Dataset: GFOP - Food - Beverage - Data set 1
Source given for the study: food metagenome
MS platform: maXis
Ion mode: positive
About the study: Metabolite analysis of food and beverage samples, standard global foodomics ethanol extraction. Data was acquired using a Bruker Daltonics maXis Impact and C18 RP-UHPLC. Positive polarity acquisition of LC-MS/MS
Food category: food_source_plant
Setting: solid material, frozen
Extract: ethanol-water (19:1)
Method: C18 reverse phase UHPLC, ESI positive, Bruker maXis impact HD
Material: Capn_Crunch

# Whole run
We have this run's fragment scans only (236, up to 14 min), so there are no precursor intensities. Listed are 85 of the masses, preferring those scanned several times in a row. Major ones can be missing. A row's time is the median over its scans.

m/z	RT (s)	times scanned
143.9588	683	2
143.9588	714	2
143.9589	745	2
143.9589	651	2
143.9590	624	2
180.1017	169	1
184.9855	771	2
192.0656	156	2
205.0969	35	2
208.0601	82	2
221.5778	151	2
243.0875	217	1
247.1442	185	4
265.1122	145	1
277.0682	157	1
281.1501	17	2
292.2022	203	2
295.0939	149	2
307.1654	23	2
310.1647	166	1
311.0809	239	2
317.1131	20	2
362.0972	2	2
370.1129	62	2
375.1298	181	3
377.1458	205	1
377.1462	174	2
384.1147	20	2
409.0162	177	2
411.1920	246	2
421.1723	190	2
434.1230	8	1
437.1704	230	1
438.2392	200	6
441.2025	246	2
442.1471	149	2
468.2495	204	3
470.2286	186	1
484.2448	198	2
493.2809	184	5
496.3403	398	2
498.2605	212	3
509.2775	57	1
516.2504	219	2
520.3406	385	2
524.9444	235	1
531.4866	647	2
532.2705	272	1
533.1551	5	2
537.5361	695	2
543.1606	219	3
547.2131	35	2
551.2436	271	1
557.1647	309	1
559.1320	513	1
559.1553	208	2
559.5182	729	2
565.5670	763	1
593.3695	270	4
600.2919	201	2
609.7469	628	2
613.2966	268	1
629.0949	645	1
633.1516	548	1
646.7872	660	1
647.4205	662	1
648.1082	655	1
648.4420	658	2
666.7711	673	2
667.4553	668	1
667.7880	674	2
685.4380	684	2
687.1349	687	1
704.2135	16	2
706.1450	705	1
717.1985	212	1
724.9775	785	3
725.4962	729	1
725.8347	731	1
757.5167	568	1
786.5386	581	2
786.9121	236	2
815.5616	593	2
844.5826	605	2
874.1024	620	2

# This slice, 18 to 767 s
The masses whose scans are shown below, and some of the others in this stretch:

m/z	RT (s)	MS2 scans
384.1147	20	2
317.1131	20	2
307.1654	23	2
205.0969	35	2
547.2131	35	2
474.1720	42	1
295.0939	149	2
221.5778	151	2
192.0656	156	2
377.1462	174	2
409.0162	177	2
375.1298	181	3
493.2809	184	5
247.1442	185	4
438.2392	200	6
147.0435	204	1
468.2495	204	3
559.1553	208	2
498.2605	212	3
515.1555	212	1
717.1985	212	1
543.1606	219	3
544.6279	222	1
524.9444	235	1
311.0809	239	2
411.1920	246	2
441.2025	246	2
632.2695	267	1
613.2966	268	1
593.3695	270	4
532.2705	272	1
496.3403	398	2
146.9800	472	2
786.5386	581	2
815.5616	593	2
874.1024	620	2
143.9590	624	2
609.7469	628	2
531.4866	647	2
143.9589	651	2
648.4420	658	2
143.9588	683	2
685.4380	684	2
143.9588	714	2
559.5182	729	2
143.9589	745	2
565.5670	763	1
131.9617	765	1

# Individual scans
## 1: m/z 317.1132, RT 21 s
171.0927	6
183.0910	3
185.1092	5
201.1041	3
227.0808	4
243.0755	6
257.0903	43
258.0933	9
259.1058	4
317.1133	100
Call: C12H23NaO6P+; most likely C12H23O6P as [M+Na]+. No structure assigned. This scan alone may not settle the call.
Structure candidates for C12H23O6P [M+Na]+, most likely first:
  (7-dimethoxyphosphoryl-5-methyl-6-oxoheptyl) acetate, COP(=O)(CC(=O)C(C)CCCCOC(C)=O)OC, p=0.37
  something else, p=0.63
Peaks:
  227.0808 C9H17NaO3P+
  243.0755 C9H17NaO4P+
  257.0903 C10H19NaO4P+
  259.1058 C10H21NaO4P+
  317.1133 precursor

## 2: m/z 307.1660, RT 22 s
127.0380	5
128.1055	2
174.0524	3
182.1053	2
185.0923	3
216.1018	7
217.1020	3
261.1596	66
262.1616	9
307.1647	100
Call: Precursor loses CH2O2 to 261.1596, C3H9NO2 to 216.1018. Tentative formulas, best first: C16H23N2O4+ 0.88. If right, neutral C16H22N2O4, [M+H]+. Under C16H23N2O4+: fragment formulas: 261.1596 C15H21N2O2+, 216.1018 C13H14NO2+, 127.0380 C6H7O3+.

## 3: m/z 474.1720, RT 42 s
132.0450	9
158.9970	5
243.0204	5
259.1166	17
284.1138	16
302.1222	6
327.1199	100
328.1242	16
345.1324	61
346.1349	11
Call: [M+H]+ of C20H23N7O7, probably Folinic acid, Nc1nc(=O)c2c([nH]1)NCC(CNc1ccc(C(=O)NC(CCC(=O)O)C(=O)O)cc1)N2C=O. Class: Carboxylic acids and derivatives.
Structure candidates for C20H23N7O7 [M+H]+, most likely first:
  Folinic acid, Nc1nc(=O)c2c([nH]1)NCC(CNc1ccc(C(=O)NC(CCC(=O)O)C(=O)O)cc1)N2C=O, p=0.74
  CN1C(=O)c2nc(N)nc(=O)n2CC1CNc1ccc(C(=O)NC(CCC(=O)O)C(=O)O)cc1, p=0.05
  10-Formyltetrahydrofolate, Nc1nc2c(c(=O)[nH]1)NC(CN(C=O)c1ccc(C(=O)NC(CCC(=O)O)C(=O)O)cc1)CN2, p=0.03
  something else, p=0.18
Peaks:
  132.0450 C8H6NO+
  259.1166 C12H19O6+
  284.1138 C14H14N5O2+
  302.1222 C13H20NO7+
  327.1199 C15H15N6O3+

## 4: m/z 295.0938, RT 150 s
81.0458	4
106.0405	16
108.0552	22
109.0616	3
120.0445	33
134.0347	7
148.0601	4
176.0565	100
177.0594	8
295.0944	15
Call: Composition C14H11N6O2+; not identified further. Class: Pteridines and derivatives.
Peaks:
  106.0405 C5H4N3+
  108.0552 C5H6N3+
  120.0445 C7H6NO+
  134.0347 C6H4N3O+
  176.0565 C7H6N5O+
  295.0944 precursor

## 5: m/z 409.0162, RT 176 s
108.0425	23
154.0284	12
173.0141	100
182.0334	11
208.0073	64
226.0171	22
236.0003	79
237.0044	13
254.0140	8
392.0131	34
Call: [M+H]+ of C16H12N2O7S2; best candidate, uncertain: Food Yellow 3 free acid, O=S(=O)(O)c1ccc(N=Nc2c(O)ccc3cc(S(=O)(=O)O)ccc23)cc1. Class: Naphthalenes.
Structure candidates for C16H12N2O7S2 [M+H]+, most likely first:
  Food Yellow 3 free acid, O=S(=O)(O)c1ccc(N=Nc2c(O)ccc3cc(S(=O)(=O)O)ccc23)cc1, p=0.63
  O=S(=O)(O)c1cccc(N=Nc2c(O)ccc3cc(S(=O)(=O)O)ccc23)c1, p=0.08
  something else, p=0.29
Peaks:
  173.0141 C6H7NO3S+•
  226.0171 C9H8NO4S+
  236.0003 C10H6NO4S+
  392.0131 C16H12N2O6S2+•

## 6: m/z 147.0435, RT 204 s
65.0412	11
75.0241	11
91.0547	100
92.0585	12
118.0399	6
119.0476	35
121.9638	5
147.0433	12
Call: Precursor loses CO to 119.0476. By mass alone: 118.0399 C6H4N3+, 91.0547 C7H7+.

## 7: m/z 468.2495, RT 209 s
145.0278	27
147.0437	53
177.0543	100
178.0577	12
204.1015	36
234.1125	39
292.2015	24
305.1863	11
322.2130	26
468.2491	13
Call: Tentatively COc1cc(C=CC(=O)NCCCCN(CCCN)C(=O)C=Cc2ccc(O)cc2)ccc1O or a related isomer (C26H33N3O5, [M+H]+). Class: Cinnamic acids and derivatives.
Structure candidates for C26H33N3O5 [M+H]+, most likely first:
  COc1cc(C=CC(=O)NCCCCN(CCCN)C(=O)C=Cc2ccc(O)cc2)ccc1O, p=0.12
  COc1cc(C=CC(=O)NCCCCNCCCNC(=O)C=Cc2ccc(O)cc2)ccc1O, p=0.11
  COc1cc(C=CC(=O)N(CCCCN)CCCNC(=O)C=Cc2ccc(O)cc2)ccc1O, p=0.10
  COc1cc(C=CC(=O)NCCCNCCCCNC(=O)C=Cc2ccc(O)cc2)ccc1O, p=0.05
  something else, p=0.62
Peaks:
  145.0278 C9H5O2+
  147.0437 C9H7O2+
  177.0543 C10H9O3+
  204.1015 C12H14NO2+
  234.1125 C13H16NO3+
  292.2015 C16H26N3O2+
  305.1863 C17H25N2O3+
  322.2130 C17H28N3O3+
  468.2491 precursor

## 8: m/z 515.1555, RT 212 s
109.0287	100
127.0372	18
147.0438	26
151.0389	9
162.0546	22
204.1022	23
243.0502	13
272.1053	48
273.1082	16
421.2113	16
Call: By mass alone: 109.0287 C6H5O2+.

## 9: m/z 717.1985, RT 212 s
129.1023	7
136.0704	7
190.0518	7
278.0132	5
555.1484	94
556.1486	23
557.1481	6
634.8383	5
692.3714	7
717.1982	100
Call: By mass alone: 129.1023 C6H13N2O+. Tentative formulas, best first: C23H38N6O18P+ 0.16.

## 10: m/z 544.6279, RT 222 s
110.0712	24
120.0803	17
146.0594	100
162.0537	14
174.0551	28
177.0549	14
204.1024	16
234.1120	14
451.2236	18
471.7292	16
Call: By mass alone: 120.0803 C8H10N+, 110.0712 C5H8N3+.

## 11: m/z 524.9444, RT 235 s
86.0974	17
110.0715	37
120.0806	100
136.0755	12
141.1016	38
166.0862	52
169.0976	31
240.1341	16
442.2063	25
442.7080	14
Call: By mass alone: 136.0755 C8H10NO+, 120.0806 C8H10N+.

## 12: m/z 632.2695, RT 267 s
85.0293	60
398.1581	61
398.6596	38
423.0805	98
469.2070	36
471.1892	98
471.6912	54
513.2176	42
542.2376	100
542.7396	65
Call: No confident match or formula.

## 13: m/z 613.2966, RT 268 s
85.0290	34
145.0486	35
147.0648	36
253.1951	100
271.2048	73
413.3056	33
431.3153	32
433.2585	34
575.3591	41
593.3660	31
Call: No confident match or formula.

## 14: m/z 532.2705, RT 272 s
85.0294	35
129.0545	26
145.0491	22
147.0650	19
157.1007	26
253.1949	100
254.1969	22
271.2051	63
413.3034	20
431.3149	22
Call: By mass alone: 157.1007 C12H13+, 129.0545 C6H9O3+.

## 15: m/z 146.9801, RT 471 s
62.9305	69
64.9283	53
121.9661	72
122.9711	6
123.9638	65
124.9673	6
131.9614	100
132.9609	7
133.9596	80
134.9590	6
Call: Likely inorganic or metal-containing ion.

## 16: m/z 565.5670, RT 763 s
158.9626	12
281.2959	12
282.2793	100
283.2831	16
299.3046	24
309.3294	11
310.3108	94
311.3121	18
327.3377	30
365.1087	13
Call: Ion formula probably C36H73N2O2+. This spectrum alone may not be enough to confirm it.
Structure candidates for C36H72N2O2 [M+H]+, most likely first:
  N-[2-(hexadecanoylamino)ethyl]octadecanamide, CCCCCCCCCCCCCCCCCC(=O)NCCNC(=O)CCCCCCCCCCCCCCC, p=0.11
  CCCCCCCCCCCCCCCC(=O)NCCN(CC)C(=O)CCCCCCCCCCCCCCC (in silico), p=0.05
  something else, p=0.84
Peaks:
  281.2959 C18H37N2+
  282.2793 C18H36NO+
  299.3046 C18H39N2O+
  310.3108 C20H40NO+
  327.3377 C20H43N2O+

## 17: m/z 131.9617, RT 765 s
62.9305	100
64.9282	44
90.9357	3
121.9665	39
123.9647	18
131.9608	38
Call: Likely inorganic or metal-containing ion.

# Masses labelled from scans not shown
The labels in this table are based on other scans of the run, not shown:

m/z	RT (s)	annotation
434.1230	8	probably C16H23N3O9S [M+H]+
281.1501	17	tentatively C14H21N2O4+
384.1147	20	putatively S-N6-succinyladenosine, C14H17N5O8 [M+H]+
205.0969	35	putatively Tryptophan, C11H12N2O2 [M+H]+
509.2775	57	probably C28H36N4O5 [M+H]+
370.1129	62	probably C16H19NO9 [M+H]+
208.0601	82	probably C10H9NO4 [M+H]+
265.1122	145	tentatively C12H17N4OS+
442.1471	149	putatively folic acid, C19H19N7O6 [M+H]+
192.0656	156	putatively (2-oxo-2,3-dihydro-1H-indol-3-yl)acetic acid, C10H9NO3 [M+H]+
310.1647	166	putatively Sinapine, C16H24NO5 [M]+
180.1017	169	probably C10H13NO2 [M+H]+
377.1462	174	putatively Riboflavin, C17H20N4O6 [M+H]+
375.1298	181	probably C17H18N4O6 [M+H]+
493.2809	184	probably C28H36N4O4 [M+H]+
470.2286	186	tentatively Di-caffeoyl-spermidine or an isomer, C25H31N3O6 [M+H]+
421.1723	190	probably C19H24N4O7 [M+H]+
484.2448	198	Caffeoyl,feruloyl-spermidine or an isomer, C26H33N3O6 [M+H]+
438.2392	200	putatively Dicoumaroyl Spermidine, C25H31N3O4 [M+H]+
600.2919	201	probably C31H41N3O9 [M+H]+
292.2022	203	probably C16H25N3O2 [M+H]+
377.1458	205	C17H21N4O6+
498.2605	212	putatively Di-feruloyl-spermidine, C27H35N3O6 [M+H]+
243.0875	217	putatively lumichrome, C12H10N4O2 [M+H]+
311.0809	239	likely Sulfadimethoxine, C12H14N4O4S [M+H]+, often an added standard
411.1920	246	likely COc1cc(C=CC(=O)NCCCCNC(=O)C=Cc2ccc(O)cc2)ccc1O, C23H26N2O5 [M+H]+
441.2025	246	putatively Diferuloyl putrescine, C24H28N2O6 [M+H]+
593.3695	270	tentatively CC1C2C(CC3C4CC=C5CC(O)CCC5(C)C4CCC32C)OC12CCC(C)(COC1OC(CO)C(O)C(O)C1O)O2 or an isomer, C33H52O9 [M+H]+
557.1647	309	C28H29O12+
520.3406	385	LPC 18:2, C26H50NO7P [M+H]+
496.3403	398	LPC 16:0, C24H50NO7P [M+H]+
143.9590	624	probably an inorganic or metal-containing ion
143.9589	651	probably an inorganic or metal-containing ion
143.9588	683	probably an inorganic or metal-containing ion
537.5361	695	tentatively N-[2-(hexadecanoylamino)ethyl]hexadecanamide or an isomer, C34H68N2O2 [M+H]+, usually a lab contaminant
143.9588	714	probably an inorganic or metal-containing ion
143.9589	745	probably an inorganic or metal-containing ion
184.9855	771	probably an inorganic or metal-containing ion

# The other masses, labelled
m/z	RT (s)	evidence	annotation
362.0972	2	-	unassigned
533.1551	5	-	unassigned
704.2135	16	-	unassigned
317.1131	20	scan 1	probably C12H23O6P [M+Na]+
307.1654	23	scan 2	unassigned
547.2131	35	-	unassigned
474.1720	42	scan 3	likely Folinic acid, C20H23N7O7 [M+H]+
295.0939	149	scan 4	C14H11N6O2+
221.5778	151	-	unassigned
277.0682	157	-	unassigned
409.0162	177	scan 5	tentatively Food Yellow 3 free acid, C16H12N2O7S2 [M+H]+
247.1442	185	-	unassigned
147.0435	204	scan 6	unassigned
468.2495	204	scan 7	tentatively COc1cc(C=CC(=O)NCCCCN(CCCN)C(=O)C=Cc2ccc(O)cc2)ccc1O or an isomer, C26H33N3O5 [M+H]+
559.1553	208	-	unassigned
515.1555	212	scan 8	unassigned
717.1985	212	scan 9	unassigned
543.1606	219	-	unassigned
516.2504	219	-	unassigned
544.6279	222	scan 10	unassigned
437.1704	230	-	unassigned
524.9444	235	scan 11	unassigned
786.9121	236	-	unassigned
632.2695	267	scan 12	unassigned
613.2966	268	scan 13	unassigned
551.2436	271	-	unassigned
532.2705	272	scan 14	unassigned
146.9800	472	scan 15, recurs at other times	probably an inorganic or metal-containing ion (perhaps background, or a peak's tail)
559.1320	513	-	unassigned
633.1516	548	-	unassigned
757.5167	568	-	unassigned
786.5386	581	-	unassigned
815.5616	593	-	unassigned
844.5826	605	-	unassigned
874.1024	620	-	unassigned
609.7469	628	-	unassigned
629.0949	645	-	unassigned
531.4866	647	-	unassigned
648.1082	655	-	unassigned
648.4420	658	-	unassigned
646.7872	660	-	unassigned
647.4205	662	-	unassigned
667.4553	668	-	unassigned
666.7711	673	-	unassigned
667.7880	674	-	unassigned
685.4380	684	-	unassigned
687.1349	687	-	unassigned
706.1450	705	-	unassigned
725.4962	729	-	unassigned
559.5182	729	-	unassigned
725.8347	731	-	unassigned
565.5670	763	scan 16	tentatively C36H73N2O2+
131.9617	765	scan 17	probably an inorganic or metal-containing ion
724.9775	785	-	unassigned